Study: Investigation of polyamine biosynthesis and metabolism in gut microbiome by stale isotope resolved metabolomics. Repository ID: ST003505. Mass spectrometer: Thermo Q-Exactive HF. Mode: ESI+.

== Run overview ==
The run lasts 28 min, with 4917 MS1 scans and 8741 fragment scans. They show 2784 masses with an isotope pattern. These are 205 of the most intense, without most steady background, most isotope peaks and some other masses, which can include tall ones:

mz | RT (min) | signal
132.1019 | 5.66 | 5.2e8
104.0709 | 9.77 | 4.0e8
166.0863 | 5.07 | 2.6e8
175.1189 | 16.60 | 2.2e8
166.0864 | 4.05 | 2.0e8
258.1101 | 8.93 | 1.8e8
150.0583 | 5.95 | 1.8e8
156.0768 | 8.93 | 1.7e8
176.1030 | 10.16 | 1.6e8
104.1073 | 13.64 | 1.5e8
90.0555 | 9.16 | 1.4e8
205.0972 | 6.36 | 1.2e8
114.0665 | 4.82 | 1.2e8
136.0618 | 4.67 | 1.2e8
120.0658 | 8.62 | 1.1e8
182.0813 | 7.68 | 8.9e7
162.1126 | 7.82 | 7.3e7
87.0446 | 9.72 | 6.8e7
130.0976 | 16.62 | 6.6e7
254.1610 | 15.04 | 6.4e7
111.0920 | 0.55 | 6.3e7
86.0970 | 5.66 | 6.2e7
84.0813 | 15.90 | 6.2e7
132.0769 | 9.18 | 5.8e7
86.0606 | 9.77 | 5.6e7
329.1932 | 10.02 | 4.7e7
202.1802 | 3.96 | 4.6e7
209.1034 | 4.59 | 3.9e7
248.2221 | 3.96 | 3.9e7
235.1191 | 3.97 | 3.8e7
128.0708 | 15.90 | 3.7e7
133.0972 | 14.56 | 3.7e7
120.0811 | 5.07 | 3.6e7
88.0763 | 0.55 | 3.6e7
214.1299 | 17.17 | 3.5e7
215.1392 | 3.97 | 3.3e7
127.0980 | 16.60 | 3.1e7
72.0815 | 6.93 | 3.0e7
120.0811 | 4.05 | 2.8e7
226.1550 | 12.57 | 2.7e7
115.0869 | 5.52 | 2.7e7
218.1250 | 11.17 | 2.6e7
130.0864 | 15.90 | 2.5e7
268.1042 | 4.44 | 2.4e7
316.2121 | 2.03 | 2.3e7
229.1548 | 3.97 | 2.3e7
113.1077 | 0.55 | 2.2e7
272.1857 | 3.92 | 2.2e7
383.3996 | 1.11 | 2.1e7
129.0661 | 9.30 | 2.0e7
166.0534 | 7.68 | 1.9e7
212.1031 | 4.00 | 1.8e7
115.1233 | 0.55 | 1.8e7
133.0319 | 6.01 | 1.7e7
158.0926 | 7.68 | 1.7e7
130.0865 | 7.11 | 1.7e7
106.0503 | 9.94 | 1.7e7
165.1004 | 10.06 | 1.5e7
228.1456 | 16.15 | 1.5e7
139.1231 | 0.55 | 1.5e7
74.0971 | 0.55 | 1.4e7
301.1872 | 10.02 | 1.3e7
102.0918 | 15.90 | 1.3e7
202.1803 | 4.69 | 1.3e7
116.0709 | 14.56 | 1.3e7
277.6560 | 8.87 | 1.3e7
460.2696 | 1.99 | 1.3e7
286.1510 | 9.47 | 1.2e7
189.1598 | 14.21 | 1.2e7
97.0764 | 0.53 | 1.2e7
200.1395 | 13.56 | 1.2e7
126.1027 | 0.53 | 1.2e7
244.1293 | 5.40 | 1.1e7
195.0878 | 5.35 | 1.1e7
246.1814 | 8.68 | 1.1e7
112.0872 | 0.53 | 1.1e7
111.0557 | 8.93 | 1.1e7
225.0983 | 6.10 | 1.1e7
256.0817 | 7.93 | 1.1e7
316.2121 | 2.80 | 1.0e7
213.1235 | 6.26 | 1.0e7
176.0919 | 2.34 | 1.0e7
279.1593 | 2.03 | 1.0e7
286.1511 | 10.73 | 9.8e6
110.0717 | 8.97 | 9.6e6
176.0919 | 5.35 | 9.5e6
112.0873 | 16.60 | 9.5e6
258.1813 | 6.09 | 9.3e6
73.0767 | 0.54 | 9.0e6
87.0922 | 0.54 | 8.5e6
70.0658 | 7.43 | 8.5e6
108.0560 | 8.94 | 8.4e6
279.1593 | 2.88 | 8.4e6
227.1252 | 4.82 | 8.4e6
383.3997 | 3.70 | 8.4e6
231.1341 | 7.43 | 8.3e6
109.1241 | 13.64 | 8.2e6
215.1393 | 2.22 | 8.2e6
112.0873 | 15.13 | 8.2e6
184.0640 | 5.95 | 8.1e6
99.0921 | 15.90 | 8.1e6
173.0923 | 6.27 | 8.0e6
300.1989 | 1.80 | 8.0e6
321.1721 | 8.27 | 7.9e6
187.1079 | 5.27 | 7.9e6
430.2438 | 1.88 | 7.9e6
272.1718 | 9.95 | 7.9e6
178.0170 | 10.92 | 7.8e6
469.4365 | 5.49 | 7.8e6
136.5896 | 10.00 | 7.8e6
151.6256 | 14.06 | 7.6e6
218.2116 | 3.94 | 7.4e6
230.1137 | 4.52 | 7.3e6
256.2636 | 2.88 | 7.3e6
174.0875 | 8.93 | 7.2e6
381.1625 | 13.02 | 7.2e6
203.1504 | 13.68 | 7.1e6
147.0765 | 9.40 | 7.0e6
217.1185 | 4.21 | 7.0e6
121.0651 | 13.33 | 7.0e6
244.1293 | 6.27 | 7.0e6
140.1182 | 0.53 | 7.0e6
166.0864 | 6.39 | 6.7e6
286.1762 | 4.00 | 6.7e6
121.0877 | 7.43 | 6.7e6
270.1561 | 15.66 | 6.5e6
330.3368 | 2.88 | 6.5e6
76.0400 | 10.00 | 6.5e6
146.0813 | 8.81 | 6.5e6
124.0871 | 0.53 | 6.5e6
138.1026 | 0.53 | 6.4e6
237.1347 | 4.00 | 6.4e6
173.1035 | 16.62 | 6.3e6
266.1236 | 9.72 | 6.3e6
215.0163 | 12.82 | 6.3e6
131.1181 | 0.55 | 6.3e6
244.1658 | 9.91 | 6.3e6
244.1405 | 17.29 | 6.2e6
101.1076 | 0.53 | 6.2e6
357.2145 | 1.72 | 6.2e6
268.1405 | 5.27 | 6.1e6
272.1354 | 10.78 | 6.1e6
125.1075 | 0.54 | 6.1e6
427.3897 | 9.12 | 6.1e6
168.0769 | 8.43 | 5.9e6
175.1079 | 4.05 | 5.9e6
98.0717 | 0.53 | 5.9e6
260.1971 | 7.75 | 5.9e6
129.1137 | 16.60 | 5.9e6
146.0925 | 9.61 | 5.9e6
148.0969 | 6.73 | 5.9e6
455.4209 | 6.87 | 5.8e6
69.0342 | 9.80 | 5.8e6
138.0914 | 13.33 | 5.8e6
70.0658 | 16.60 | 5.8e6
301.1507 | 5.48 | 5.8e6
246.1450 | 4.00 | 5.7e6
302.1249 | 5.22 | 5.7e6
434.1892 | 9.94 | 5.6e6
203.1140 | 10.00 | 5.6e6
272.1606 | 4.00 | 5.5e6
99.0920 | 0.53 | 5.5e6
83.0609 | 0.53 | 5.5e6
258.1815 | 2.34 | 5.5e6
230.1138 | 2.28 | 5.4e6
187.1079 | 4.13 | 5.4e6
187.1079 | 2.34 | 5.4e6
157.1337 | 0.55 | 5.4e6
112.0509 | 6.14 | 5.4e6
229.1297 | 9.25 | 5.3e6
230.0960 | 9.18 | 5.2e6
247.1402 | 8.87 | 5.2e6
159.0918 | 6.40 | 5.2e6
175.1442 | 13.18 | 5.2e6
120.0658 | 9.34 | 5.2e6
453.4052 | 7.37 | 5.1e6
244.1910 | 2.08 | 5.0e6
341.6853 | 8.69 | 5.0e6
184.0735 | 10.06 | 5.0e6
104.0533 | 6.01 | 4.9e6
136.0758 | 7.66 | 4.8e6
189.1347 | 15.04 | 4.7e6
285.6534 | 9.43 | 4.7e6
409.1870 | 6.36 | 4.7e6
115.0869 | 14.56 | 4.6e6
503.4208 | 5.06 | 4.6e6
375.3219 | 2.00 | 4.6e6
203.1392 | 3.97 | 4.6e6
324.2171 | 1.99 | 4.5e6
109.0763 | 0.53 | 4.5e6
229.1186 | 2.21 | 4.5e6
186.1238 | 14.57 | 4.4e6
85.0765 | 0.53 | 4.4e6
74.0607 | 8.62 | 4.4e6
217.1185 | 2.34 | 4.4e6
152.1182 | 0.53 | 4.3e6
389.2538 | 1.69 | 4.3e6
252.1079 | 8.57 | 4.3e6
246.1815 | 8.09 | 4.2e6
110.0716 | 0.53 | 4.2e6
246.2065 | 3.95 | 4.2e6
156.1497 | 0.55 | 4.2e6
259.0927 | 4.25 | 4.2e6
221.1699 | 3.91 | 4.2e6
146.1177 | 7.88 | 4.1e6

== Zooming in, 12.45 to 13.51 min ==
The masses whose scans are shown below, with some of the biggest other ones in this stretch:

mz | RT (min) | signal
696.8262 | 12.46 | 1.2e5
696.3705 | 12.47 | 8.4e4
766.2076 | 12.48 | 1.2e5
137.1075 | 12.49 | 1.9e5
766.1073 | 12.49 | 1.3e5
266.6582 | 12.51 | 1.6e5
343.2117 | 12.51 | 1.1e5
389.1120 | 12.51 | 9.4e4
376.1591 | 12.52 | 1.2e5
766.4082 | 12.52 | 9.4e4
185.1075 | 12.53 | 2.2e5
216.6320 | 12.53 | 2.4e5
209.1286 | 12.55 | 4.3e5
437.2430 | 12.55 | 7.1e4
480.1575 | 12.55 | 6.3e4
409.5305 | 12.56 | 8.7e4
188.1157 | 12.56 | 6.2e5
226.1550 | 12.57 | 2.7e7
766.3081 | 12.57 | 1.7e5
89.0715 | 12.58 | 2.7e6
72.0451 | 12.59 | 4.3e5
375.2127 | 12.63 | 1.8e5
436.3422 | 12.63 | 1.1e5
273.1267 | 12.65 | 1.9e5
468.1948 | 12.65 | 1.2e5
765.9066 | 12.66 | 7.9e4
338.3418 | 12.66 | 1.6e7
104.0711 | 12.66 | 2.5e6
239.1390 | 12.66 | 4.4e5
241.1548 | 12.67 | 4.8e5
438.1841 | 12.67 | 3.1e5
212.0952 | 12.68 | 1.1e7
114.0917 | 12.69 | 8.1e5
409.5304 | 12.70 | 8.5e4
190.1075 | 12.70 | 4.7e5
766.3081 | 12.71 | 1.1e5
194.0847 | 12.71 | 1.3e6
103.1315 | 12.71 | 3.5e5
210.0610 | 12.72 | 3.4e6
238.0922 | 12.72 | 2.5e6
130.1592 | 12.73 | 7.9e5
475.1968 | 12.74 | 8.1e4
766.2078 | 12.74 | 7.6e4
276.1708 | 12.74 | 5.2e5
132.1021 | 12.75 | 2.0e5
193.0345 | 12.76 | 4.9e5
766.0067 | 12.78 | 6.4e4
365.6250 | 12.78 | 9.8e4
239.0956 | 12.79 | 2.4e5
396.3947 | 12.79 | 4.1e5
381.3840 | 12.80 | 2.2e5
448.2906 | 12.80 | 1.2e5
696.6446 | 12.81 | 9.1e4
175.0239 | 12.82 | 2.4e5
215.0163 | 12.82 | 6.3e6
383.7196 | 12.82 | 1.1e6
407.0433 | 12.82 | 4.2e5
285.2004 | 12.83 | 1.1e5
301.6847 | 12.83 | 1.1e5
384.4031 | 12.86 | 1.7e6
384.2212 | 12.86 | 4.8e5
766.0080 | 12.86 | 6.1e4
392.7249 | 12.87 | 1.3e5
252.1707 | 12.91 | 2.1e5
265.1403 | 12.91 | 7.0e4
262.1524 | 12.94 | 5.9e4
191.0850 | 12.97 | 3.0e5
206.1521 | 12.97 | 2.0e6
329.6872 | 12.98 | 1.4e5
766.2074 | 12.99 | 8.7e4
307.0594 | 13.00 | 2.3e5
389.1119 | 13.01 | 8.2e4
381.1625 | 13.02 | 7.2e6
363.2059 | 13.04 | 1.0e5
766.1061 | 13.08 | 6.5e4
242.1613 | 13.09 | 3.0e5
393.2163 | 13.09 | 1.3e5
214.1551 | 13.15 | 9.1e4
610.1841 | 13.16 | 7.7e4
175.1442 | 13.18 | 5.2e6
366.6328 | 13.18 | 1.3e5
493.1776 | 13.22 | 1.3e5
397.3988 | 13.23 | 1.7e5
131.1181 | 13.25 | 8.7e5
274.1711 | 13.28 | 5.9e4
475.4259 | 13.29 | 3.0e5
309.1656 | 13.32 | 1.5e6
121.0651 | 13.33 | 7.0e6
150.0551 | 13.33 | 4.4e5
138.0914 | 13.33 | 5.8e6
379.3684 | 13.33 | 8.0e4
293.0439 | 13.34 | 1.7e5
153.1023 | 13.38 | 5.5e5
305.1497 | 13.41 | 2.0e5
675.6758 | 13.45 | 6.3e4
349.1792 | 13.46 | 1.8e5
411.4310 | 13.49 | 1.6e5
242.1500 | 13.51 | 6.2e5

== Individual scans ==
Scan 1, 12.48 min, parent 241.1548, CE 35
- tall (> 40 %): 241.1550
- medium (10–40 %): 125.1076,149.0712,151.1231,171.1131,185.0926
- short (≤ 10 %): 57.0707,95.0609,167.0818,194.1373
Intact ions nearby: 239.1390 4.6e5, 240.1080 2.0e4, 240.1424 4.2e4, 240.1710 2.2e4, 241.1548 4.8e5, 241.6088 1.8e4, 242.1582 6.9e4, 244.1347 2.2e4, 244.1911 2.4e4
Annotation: C12H21N2O3+; most likely C12H20N2O3 as [M+H]+. No structure assigned. Confidence 0.94.
Annotated peaks:
241.1550 = precursor
185.0926 = C8H13N2O3+
171.1131 = C8H15N2O2+
167.0818 = C8H11N2O2+
151.1231 = C9H15N2+
125.1076 = C7H13N2+
95.0609 = C5H7N2+
57.0707 = C4H9+
Ranked candidates for C12H20N2O3 [M+H]+:
Pirbuterol, CC(C)(C)NCC(O)c1ccc(O)c(CO)n1 (0.15)
not listed (0.85)

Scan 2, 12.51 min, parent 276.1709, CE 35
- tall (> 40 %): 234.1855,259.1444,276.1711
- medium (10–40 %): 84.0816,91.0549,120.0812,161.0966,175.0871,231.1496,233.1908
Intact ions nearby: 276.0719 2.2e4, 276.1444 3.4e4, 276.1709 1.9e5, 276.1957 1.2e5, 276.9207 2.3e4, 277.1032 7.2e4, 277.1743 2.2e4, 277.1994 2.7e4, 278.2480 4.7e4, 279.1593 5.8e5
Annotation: Ion formula C15H22N3O2+; adduct and structure open. Confidence 0.98. Likely class: Carboxylic acids and derivatives.
Annotated peaks:
276.1711 = precursor
259.1444 = C15H19N2O2+
231.1496 = C14H19N2O+
175.0871 = C10H11N2O+
161.0966 = C11H13O+
120.0812 = C8H10N+
91.0549 = C7H7+
84.0816 = C5H10N+

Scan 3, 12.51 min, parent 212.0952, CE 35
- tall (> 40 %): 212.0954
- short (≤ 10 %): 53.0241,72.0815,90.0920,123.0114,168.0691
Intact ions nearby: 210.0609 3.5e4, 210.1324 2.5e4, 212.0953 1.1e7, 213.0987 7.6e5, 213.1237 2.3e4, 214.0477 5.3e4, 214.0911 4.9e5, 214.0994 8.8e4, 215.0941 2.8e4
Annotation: Ion formula C7H18NO4S+; adduct and structure open. Confidence 1.00.
Annotated peaks:
212.0954 = precursor
168.0691 = C5H14NO3S+
123.0114 = C3H7O3S+
90.0920 = C4H12NO+
72.0815 = C4H10N+

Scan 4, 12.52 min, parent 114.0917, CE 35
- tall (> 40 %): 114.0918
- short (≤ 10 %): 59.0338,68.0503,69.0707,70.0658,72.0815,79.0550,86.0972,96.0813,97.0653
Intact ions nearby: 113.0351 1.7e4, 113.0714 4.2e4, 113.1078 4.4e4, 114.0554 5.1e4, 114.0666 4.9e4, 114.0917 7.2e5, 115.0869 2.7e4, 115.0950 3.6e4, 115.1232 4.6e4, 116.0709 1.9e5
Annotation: Ion formula C6H12NO+; adduct and structure open. Confidence 0.99.
Annotated peaks:
114.0918 = precursor
97.0653 = C6H9O+
96.0813 = C6H10N+
86.0972 = C5H12N+
79.0550 = C6H7+
72.0815 = C4H10N+
70.0658 = C4H8N+
69.0707 = C5H9+
68.0503 = C4H6N+

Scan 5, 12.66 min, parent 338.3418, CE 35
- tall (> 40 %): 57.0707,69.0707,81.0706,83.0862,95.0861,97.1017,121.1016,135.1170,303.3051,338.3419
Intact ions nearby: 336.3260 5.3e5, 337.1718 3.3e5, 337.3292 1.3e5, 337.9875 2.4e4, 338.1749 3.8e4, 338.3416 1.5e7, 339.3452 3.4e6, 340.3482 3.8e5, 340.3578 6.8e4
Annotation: Ion formula C22H44NO+; adduct and structure open. Confidence 1.00. Likely class: Fatty Acyls.
Annotated peaks:
338.3419 = precursor
303.3051 = C22H39+
135.1170 = C10H15+
121.1016 = C9H13+
97.1017 = C7H13+
95.0861 = C7H11+
83.0862 = C6H11+
81.0706 = C6H9+
69.0707 = C5H9+
57.0707 = C4H9+

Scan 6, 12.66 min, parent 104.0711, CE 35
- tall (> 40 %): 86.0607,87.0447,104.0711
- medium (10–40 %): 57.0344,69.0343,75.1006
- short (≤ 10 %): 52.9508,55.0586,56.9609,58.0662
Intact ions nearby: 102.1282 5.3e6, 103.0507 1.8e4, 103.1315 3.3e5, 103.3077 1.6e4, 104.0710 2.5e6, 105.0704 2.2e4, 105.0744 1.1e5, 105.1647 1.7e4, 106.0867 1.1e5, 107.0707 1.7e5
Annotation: C4H10NO2+; most likely C4H9NO2 as [M+H]+. No structure assigned. Confidence 0.94.
Annotated peaks:
104.0711 = precursor
87.0447 = C4H7O2+
86.0607 = C4H8NO+
69.0343 = C4H5O+
58.0662 = C3H8N+
57.0344 = C3H5O+
Ranked candidates for C4H9NO2 [M+H]+:
gamma-Aminobutyric acid, NCCCC(=O)O (0.40)
not listed (0.60)

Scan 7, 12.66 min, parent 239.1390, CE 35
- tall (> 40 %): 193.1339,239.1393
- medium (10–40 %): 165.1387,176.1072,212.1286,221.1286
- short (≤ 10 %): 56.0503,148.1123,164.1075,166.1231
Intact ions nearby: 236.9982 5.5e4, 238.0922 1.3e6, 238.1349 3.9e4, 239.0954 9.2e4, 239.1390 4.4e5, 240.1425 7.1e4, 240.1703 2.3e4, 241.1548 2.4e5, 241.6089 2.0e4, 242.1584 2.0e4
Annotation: Ion formula C12H19N2O3+; adduct and structure open. Confidence 0.98. Likely class: Carboxylic acids and derivatives.
Annotated peaks:
239.1393 = precursor
221.1286 = C12H17N2O2+
212.1286 = C11H18NO3+
193.1339 = C11H17N2O+
176.1072 = C11H14NO+
166.1231 = C10H16NO+
165.1387 = C10H17N2+
164.1075 = C10H14NO+
148.1123 = C10H14N+
56.0503 = C3H6N+

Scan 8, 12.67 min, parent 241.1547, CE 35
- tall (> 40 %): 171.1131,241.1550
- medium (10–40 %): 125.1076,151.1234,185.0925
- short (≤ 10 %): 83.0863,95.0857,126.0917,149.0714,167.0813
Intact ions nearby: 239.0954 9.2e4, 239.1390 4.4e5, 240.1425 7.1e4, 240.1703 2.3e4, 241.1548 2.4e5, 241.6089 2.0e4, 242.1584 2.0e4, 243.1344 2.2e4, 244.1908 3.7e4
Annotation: Ion formula C12H21N2O3+; adduct and structure open. Confidence 0.91.
Annotated peaks:
241.1550 = precursor
185.0925 = C8H13N2O3+
171.1131 = C8H15N2O2+
167.0813 = C8H11N2O2+
151.1234 = C9H15N2+
126.0917 = C7H12NO+
125.1076 = C7H13N2+
95.0857 = C7H11+
83.0863 = C6H11+

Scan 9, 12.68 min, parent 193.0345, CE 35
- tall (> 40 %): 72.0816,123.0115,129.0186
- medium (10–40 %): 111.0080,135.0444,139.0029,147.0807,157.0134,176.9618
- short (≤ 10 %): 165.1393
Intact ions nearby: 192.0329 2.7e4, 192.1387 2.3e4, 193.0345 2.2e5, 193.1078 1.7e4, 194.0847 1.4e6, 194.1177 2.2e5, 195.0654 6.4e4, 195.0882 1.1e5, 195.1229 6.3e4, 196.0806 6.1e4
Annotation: Likely Citric acid, O=C(O)CC(O)(CC(=O)O)C(=O)O (C6H8O7, [M+H]+). Confidence 0.72. Likely class: Carboxylic acids and derivatives.
Annotated peaks:
157.0134 = C6H5O5+
129.0186 = C5H5O4+
111.0080 = C5H3O3+
Ranked candidates for C6H8O7 [M+H]+:
Citric acid, O=C(O)CC(O)(CC(=O)O)C(=O)O (0.72)
2-(dioxiran-3-ylmethyl)-2-hydroxybutanedioic acid, O=C(O)CC(O)(CC1OO1)C(=O)O (0.12)
2-[(3R)-3,5,5-trihydroxy-2-oxooxolan-3-yl]acetic acid, O=C(O)CC1(O)CC(O)(O)OC1=O (0.04)
not listed (0.12)

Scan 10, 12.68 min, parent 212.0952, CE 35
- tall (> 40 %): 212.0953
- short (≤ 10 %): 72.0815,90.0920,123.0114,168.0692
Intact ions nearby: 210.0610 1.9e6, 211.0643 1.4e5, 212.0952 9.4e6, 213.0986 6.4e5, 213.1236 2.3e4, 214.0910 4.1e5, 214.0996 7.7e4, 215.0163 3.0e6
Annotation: Ion formula C7H18NO4S+; adduct and structure open. Confidence 1.00. Likely class: Organic sulfonic acids and derivatives.
Annotated peaks:
212.0953 = precursor
168.0692 = C5H14NO3S+
123.0114 = C3H7O3S+
90.0920 = C4H12NO+
72.0815 = C4H10N+

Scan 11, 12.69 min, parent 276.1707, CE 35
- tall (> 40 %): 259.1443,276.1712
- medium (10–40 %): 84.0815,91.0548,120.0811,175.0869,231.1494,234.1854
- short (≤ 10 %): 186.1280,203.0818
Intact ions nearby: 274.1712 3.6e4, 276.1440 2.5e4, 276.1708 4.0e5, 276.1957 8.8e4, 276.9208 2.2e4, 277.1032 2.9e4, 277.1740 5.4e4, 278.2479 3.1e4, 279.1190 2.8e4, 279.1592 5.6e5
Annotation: Ion formula C15H22N3O2+; adduct and structure open. Confidence 0.98. Likely class: Carboxylic acids and derivatives.
Annotated peaks:
276.1712 = precursor
259.1443 = C15H19N2O2+
231.1494 = C14H19N2O+
203.0818 = C11H11N2O2+
186.1280 = C13H16N+
175.0869 = C10H11N2O+
120.0811 = C8H10N+
91.0548 = C7H7+
84.0815 = C5H10N+

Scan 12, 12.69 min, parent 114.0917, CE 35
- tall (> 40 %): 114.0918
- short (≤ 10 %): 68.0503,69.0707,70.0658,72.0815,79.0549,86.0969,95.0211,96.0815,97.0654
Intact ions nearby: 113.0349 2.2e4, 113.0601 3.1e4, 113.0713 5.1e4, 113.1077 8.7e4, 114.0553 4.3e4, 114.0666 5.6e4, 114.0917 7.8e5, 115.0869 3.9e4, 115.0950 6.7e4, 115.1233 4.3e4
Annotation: Ion formula C6H12NO+; adduct and structure open. Confidence 1.00.
Annotated peaks:
114.0918 = precursor
97.0654 = C6H9O+
96.0815 = C6H10N+
86.0969 = C5H12N+
79.0549 = C6H7+
72.0815 = C4H10N+
70.0658 = C4H8N+
69.0707 = C5H9+
68.0503 = C4H6N+

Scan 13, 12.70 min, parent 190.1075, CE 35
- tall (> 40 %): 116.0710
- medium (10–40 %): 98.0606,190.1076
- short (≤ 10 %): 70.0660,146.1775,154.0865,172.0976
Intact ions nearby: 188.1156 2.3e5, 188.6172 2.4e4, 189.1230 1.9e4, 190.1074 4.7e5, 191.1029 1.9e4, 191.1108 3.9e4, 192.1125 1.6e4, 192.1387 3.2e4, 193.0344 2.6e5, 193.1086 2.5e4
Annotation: Ion formula C8H16NO4+; adduct and structure open. Confidence 1.00. Likely class: Carboxylic acids and derivatives.
Annotated peaks:
190.1076 = precursor
116.0710 = C5H10NO2+
98.0606 = C5H8NO+
70.0660 = C4H8N+

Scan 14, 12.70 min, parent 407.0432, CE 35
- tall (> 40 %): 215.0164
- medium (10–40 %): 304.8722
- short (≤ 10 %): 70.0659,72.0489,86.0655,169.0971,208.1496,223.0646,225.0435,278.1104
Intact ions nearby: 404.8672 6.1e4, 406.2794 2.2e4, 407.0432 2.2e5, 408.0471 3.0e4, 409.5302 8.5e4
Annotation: Appears at about the same time as scan 9, and together they fit one molecule, C6H8O7, as [M+H]+ there and [2M+Na]+ here. [2M+Na]+ of C6H8O7; best candidate, uncertain: Citric acid, O=C(O)CC(O)(CC(=O)O)C(=O)O. This ion alone may not settle the call. Confidence 0.65.
Annotated peaks:
215.0164 = C6H8NaO7+

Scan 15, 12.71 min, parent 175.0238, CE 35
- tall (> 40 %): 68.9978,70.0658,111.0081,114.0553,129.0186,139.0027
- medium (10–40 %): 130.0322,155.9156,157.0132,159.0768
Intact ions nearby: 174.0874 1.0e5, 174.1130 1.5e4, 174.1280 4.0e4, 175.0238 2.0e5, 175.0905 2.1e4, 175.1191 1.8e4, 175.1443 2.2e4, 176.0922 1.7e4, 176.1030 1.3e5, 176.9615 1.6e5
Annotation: Mass differences fit H2O to 157.0132, 2 H2O to 139.0027, CH2O2 to 129.0186, CH2O2 + H2O to 111.0081. Fragments with one fitting formula: 129.0186 C5H5O4+, 111.0081 C5H3O3+.

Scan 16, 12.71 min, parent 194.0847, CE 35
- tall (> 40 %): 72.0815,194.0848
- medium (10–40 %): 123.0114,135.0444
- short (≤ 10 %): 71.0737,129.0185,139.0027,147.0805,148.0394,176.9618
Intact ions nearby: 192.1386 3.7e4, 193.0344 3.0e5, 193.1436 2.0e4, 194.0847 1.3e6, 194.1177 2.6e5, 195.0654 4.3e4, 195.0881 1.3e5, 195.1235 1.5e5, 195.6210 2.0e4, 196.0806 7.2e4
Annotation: Ion formula probably C7H16NO3S+. Confidence 0.77.
Annotated peaks:
194.0848 = precursor
123.0114 = C3H7O3S+
72.0815 = C4H10N+

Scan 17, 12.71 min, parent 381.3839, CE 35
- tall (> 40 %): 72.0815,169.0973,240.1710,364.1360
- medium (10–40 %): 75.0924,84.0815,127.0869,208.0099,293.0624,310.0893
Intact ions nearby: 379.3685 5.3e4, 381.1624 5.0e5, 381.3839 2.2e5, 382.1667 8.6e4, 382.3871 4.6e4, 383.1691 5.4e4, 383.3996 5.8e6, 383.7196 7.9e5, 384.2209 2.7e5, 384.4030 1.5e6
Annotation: Fragments with one fitting formula: 169.0973 C8H13N2O2+, 127.0869 C6H11N2O+, 84.0815 C5H10N+, 75.0924 C3H11N2+, 72.0815 C4H10N+. The spectrum may be mixed.

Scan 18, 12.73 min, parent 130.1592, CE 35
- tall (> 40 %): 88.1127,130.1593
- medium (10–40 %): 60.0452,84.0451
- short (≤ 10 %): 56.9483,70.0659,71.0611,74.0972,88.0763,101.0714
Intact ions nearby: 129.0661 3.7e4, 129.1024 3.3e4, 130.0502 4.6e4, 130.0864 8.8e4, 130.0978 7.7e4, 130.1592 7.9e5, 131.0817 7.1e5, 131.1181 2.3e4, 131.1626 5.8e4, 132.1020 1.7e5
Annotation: Ion formula C8H20N+; adduct and structure open. Confidence 0.97. Likely class: Organonitrogen compounds.
Annotated peaks:
130.1593 = precursor
88.1127 = C5H14N+
74.0972 = C4H12N+

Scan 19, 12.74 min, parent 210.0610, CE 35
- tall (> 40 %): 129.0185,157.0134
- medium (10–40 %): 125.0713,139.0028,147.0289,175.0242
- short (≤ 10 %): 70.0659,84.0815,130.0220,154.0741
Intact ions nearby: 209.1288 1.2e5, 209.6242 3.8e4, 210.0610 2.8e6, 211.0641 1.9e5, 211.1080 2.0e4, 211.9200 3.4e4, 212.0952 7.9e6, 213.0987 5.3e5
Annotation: Comes out with scan 9, and the two masses fit one molecule, C6H8O7, as [M+H]+ there and [M+NH4]+ here. Best structure, with high confidence: Citric acid, O=C(O)CC(O)(CC(=O)O)C(=O)O (C6H8O7, [M+NH4]+). Confidence 0.90. Likely class: Carboxylic acids and derivatives.
Annotated peaks:
175.0242 = C6H7O6+
157.0134 = C6H5O5+
147.0289 = C5H7O5+
129.0185 = C5H5O4+
Ranked candidates for C6H8O7 [M+NH4]+:
Citric acid, O=C(O)CC(O)(CC(=O)O)C(=O)O (0.90)
not listed (0.10)

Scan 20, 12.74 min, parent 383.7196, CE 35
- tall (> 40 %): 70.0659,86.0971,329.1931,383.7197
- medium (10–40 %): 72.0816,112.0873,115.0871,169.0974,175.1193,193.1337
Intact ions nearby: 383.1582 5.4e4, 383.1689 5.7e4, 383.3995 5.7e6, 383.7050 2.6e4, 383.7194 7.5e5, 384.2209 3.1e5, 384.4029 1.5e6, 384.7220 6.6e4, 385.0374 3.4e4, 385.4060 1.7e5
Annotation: Fragments with one fitting formula: 169.0974 C8H13N2O2+, 115.0871 C5H11N2O+, 112.0873 C5H10N3+, 86.0971 C5H12N+, 72.0816 C4H10N+, 70.0659 C4H8N+. The spectrum may be mixed.

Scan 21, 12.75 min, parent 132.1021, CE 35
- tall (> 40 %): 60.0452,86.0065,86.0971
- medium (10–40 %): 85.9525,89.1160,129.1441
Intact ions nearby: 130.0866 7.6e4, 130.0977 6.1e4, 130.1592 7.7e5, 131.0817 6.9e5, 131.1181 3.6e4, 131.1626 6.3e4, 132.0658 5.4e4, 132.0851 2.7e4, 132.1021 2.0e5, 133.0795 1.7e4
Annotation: Ion formula probably C6H14NO2+. This ion alone may not settle the call. Confidence 0.84.
Annotated peaks:
86.0971 = C5H12N+
60.0452 = C2H6NO+

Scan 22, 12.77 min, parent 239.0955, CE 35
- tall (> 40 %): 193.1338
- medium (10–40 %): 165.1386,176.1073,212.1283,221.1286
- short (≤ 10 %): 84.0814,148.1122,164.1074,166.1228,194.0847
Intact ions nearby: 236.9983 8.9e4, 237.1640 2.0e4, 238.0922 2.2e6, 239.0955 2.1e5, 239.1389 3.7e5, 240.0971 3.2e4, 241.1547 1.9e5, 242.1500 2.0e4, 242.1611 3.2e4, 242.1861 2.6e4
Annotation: Fragments with one fitting formula: 164.1074 C10H14NO+, 148.1122 C10H14N+, 84.0814 C5H10N+. The spectrum may be mixed.

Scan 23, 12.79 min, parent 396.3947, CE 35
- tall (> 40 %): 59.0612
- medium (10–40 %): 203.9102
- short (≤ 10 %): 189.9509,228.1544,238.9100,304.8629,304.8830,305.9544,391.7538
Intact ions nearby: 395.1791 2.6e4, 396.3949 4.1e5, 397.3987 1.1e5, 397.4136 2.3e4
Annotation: Ion formula C24H50N3O+; adduct and structure open. This ion alone may not settle the call. Confidence 0.94.
Annotated peaks:
59.0612 = C2H7N2+

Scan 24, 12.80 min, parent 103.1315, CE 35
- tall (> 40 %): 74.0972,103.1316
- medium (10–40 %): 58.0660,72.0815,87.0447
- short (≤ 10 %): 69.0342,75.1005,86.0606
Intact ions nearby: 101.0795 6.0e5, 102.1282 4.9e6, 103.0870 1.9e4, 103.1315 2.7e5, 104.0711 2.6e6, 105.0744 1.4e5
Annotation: [M+H]+ of C6H15N; best candidate, uncertain: Triethylamine, CCN(CC)CC. Confidence 0.67. Likely class: Organonitrogen compounds. What was isolated is the M+1 isotope of that ion.

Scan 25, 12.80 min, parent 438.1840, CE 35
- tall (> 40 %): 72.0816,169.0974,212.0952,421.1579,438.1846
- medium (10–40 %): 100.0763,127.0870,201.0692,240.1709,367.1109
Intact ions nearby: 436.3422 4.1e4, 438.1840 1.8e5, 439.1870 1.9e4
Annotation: Mass differences fit NH3 to 421.1579. Fragments with one fitting formula: 169.0974 C8H13N2O2+, 127.0870 C6H11N2O+, 100.0763 C5H10NO+, 72.0816 C4H10N+.

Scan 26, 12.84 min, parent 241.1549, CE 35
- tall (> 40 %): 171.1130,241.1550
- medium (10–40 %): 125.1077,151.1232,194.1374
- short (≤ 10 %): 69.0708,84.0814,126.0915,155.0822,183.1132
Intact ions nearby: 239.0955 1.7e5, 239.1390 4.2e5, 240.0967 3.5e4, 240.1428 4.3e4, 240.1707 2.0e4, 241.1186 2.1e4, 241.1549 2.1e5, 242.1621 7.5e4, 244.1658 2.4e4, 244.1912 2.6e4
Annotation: Ion formula C12H21N2O3+; adduct and structure open. Confidence 0.91.
Annotated peaks:
241.1550 = precursor
183.1132 = C9H15N2O2+
171.1130 = C8H15N2O2+
155.0822 = C7H11N2O2+
151.1232 = C9H15N2+
126.0915 = C7H12NO+
125.1077 = C7H13N2+
84.0814 = C5H10N+
69.0708 = C5H9+

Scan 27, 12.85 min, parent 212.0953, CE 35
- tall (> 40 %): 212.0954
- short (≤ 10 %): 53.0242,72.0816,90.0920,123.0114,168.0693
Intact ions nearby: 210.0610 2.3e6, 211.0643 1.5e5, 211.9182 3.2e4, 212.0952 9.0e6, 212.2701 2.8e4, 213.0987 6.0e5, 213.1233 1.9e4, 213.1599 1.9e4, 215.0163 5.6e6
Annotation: Ion formula C7H18NO4S+; adduct and structure open. Confidence 1.00. Likely class: Organic sulfonic acids and derivatives.
Annotated peaks:
212.0954 = precursor
168.0693 = C5H14NO3S+
123.0114 = C3H7O3S+
90.0920 = C4H12NO+
72.0816 = C4H10N+

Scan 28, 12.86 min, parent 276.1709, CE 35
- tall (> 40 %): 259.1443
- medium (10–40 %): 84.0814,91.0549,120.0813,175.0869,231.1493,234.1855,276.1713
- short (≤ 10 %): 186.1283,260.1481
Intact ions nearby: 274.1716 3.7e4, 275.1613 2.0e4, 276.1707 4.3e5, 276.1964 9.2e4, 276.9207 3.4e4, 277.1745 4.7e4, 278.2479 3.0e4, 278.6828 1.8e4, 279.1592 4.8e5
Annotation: Ion formula C15H22N3O2+; adduct and structure open. Confidence 0.98.
Annotated peaks:
276.1713 = precursor
259.1443 = C15H19N2O2+
231.1493 = C14H19N2O+
186.1283 = C13H16N+
175.0869 = C10H11N2O+
120.0813 = C8H10N+
91.0549 = C7H7+
84.0814 = C5H10N+

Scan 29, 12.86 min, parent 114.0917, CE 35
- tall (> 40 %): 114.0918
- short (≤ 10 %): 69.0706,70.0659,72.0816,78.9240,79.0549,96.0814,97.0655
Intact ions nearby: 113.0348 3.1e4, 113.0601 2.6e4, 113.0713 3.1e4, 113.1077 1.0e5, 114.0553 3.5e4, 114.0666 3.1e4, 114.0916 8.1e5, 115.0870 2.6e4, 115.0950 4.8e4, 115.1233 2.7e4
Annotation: Ion formula C6H12NO+; adduct and structure open. Confidence 1.00.
Annotated peaks:
114.0918 = precursor
97.0655 = C6H9O+
96.0814 = C6H10N+
79.0549 = C6H7+
72.0816 = C4H10N+
70.0659 = C4H8N+
69.0706 = C5H9+

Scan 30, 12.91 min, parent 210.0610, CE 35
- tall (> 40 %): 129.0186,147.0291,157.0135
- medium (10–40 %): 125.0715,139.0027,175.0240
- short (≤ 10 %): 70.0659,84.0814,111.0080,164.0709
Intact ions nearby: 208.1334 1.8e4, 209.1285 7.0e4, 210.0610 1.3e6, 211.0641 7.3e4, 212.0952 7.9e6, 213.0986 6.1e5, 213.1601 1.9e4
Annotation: This mass peaks at the same time as that of scan 9, and together they fit one molecule, C6H8O7, as [M+H]+ there and [M+NH4]+ here. That would make the ion C6H12NO7+.
Annotated peaks:
175.0240 = C6H7O6+
157.0135 = C6H5O5+
147.0291 = C5H7O5+
129.0186 = C5H5O4+
111.0080 = C5H3O3+

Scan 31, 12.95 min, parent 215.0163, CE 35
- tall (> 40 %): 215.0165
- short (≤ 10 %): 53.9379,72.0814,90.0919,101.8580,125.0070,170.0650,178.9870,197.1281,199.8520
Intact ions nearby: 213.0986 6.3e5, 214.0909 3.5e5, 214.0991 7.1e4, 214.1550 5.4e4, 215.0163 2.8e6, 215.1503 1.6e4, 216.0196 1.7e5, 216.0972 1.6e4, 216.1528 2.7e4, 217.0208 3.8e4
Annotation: This mass peaks at the same time as that of scan 9, and the two masses fit one molecule, C6H8O7, as [M+H]+ there and [M+Na]+ here. The ion is then C6H8NaO7+.

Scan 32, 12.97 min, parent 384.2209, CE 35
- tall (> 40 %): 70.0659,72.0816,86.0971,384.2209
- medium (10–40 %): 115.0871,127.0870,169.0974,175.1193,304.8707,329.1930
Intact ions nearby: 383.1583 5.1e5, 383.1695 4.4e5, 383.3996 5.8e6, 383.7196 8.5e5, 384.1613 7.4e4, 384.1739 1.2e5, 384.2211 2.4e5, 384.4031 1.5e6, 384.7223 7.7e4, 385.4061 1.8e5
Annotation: Fragments with one fitting formula: 169.0974 C8H13N2O2+, 127.0870 C6H11N2O+, 115.0871 C5H11N2O+, 86.0971 C5H12N+, 72.0816 C4H10N+, 70.0659 C4H8N+. The spectrum may be mixed.

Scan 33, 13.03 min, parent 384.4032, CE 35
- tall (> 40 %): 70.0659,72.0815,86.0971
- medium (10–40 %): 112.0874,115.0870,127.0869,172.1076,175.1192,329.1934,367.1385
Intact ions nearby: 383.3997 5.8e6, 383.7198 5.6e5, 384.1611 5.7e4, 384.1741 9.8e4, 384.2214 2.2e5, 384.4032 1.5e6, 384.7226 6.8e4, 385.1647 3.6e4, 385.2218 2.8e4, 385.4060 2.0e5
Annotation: Fragments with one fitting formula: 127.0869 C6H11N2O+, 115.0870 C5H11N2O+, 112.0874 C5H10N3+, 86.0971 C5H12N+, 72.0815 C4H10N+, 70.0659 C4H8N+.

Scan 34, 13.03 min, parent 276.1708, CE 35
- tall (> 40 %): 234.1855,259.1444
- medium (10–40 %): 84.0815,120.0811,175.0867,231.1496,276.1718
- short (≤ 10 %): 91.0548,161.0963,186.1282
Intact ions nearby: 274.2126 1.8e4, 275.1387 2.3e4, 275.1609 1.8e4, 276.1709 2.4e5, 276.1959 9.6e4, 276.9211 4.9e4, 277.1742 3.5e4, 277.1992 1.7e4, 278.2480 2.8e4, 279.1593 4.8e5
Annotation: Ion formula C15H22N3O2+; adduct and structure open. Confidence 0.98. Likely class: Carboxylic acids and derivatives.
Annotated peaks:
276.1718 = precursor
259.1444 = C15H19N2O2+
231.1496 = C14H19N2O+
186.1282 = C13H16N+
175.0867 = C10H11N2O+
161.0963 = C11H13O+
120.0811 = C8H10N+
91.0548 = C7H7+
84.0815 = C5H10N+

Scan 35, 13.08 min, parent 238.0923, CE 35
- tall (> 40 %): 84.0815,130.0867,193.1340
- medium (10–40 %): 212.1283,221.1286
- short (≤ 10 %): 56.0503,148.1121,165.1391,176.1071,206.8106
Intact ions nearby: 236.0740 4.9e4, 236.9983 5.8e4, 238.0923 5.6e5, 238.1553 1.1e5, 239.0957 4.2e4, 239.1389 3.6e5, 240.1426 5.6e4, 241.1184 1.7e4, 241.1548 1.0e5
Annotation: Fragments with one fitting formula: 130.0867 C6H12NO2+, 84.0815 C5H10N+.

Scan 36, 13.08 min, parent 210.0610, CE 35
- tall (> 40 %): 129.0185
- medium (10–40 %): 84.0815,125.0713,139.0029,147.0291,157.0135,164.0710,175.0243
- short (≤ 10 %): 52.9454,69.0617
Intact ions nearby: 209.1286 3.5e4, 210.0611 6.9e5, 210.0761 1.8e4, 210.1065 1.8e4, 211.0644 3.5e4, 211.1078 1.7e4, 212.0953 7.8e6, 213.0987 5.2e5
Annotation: This mass peaks at the same time as that of scan 9, and together they fit one molecule, C6H8O7, as [M+H]+ there and [M+NH4]+ here. [M+NH4]+ of C6H8O7; a weak lead is Citric acid, O=C(O)CC(O)(CC(=O)O)C(=O)O or something close to it. This scan alone may not settle the call. Confidence 0.59.
Annotated peaks:
175.0243 = C6H7O6+
157.0135 = C6H5O5+
147.0291 = C5H7O5+
129.0185 = C5H5O4+
Ranked candidates for C6H8O7 [M+NH4]+:
Citric acid, O=C(O)CC(O)(CC(=O)O)C(=O)O (0.39)
not listed (0.61)

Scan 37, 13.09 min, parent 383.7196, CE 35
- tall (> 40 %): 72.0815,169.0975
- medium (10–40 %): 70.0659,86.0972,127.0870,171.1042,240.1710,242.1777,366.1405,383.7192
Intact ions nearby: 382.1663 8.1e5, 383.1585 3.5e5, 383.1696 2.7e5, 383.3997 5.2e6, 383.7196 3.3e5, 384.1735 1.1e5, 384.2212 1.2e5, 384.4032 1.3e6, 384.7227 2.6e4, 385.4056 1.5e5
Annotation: Fragments with one fitting formula: 169.0975 C8H13N2O2+, 127.0870 C6H11N2O+, 86.0972 C5H12N+, 72.0815 C4H10N+, 70.0659 C4H8N+. The spectrum may be mixed.

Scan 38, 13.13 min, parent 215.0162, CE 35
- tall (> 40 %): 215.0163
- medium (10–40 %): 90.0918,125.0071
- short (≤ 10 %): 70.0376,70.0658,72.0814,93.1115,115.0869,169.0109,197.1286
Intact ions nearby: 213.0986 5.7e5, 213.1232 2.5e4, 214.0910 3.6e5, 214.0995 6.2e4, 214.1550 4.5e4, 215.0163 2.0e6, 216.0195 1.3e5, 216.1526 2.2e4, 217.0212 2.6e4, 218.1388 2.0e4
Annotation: This mass peaks at the same time as that of scan 9, and together they fit one molecule, C6H8O7, as [M+H]+ there and [M+Na]+ here. Without that clue: Mass differences fit CH2O2 to 169.0109.

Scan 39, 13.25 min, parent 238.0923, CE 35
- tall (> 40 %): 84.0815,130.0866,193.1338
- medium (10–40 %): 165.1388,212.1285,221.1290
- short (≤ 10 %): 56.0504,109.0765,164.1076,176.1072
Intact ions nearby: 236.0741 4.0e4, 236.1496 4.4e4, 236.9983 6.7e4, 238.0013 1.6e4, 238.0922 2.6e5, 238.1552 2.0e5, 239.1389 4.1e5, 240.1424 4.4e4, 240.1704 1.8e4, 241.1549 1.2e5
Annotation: Fragments with one fitting formula: 130.0866 C6H12NO2+, 109.0765 C6H9N2+, 84.0815 C5H10N+.

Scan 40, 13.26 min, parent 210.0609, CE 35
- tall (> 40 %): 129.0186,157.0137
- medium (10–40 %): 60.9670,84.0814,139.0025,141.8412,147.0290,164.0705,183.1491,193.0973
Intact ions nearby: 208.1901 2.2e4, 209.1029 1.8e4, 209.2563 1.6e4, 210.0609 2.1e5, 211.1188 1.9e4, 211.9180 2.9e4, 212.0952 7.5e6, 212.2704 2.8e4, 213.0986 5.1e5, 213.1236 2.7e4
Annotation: This mass peaks at the same time as that of scan 9, and the two masses fit one molecule, C6H8O7, as [M+H]+ there and [M+NH4]+ here. Likely Citric acid, O=C(O)CC(O)(CC(=O)O)C(=O)O (C6H8O7, [M+NH4]+). Confidence 0.87. Likely class: Carboxylic acids and derivatives.
Annotated peaks:
157.0137 = C6H5O5+
147.0290 = C5H7O5+
129.0186 = C5H5O4+
Ranked candidates for C6H8O7 [M+NH4]+:
Citric acid, O=C(O)CC(O)(CC(=O)O)C(=O)O (0.87)
not listed (0.13)

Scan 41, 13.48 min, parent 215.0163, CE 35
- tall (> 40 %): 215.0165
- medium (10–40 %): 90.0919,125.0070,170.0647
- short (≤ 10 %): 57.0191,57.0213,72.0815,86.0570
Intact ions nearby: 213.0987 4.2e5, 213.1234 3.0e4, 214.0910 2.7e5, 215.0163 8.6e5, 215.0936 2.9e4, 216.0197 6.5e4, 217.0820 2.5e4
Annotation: This mass peaks at the same time as that of scan 9, and together they fit one molecule, C6H8O7, as [M+H]+ there and [M+Na]+ here. That would make the ion C6H8NaO7+.

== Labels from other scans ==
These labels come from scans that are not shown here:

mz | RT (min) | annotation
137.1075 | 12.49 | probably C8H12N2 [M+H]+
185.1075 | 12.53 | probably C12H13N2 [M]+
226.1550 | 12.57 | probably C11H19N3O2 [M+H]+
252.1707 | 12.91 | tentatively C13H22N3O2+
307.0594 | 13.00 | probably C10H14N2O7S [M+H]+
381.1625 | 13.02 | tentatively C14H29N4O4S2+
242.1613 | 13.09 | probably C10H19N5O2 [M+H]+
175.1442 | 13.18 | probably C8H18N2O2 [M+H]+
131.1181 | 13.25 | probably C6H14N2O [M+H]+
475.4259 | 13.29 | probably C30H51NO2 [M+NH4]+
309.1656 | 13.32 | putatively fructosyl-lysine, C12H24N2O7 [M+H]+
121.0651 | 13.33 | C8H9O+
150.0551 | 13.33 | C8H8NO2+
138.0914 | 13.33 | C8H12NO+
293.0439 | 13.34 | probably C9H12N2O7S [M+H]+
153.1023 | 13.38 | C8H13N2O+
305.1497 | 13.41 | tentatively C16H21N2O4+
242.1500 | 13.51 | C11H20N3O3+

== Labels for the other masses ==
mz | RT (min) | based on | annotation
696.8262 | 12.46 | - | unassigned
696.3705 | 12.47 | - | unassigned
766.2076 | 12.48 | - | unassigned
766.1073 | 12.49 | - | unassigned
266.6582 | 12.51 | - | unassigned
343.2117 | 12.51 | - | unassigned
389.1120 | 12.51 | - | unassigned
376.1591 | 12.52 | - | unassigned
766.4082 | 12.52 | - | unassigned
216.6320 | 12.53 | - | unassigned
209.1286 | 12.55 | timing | probably [M+H-NH3]+ of the molecule that gives 226.1550 (C11H19N3O2)
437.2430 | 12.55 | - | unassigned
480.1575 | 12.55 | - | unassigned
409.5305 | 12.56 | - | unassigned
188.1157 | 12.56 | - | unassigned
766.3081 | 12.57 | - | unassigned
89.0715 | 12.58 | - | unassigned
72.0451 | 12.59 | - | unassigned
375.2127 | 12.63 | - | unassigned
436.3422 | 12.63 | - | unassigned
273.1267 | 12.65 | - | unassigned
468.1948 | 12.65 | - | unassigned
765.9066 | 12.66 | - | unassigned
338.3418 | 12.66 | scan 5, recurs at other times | C22H44NO+ (perhaps background, or a peak's tail)
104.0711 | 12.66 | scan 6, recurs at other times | probably C4H9NO2 [M+H]+ (perhaps background, or a peak's tail)
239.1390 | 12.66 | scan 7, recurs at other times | C12H19N2O3+ (perhaps background, or a peak's tail)
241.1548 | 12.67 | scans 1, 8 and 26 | probably C12H20N2O3 [M+H]+
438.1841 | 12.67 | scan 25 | unassigned
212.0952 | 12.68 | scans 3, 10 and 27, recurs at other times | C7H18NO4S+ (perhaps background, or a peak's tail)
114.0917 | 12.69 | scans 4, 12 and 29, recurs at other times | C6H12NO+ (perhaps background, or a peak's tail)
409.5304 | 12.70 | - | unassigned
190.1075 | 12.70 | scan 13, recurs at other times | C8H16NO4+ (perhaps background, or a peak's tail)
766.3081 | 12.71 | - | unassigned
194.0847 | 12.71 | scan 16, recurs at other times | tentatively C7H16NO3S+ (perhaps background, or a peak's tail)
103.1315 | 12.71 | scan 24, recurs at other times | perhaps an isotope peak of C6H16N+ (perhaps background, or a peak's tail)
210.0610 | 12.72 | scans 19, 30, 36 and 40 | Citric acid, C6H8O7 [M+NH4]+
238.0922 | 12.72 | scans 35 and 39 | unassigned
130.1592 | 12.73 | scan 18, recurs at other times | C8H20N+ (perhaps background, or a peak's tail)
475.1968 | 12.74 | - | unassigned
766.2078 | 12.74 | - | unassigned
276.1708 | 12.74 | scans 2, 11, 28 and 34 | C15H22N3O2+
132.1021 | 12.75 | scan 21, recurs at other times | tentatively C6H14NO2+ (perhaps background, or a peak's tail)
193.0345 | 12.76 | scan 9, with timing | probably [M+H]+ of the molecule that gives 210.0610 (Citric acid)
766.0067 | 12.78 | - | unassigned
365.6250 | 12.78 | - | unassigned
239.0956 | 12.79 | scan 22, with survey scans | probably an isotope peak of 238.0922
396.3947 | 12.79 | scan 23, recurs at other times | probably C24H50N3O+ (perhaps background, or a peak's tail)
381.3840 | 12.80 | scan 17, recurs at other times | unassigned (perhaps background, or a peak's tail)
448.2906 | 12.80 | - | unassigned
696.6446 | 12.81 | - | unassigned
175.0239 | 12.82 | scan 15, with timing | probably [M+H-H2O]+ of the molecule that gives 407.0433 (tentatively Citric acid)
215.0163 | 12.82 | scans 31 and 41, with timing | probably [M+Na]+ of the molecule that gives 407.0433 (tentatively Citric acid)
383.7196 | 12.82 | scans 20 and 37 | unassigned
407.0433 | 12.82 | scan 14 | tentatively Citric acid, C6H8O7 [2M+Na]+
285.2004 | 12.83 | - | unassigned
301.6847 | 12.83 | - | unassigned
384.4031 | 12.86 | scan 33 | unassigned
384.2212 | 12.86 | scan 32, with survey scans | probably an isotope peak of 383.7196
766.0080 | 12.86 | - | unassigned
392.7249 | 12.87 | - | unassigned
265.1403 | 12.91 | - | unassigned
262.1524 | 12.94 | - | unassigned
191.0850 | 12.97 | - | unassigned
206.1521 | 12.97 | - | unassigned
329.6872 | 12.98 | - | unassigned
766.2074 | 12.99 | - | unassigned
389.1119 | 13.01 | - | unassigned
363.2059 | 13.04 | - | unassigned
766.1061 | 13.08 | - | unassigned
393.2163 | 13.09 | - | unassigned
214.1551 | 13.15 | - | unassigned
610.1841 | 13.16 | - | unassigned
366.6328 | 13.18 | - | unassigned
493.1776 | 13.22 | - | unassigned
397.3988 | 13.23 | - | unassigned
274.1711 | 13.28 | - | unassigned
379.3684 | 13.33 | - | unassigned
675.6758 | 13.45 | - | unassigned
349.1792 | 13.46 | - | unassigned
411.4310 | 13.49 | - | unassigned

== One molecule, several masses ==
- At 12.57 min, 2 masses probably come from one molecule, C11H19N3O2: 226.1550 [M+H]+ and 209.1286 [M+H-NH3]+.
- At 12.72 min, 2 masses probably come from one molecule, Citric acid (C6H8O7): 210.0610 [M+NH4]+ and 193.0345 [M+H]+.
- At 12.82 min, 3 masses probably come from one molecule, tentatively Citric acid (C6H8O7): 407.0433 [2M+Na]+, 215.0163 [M+Na]+ and 175.0239 [M+H-H2O]+.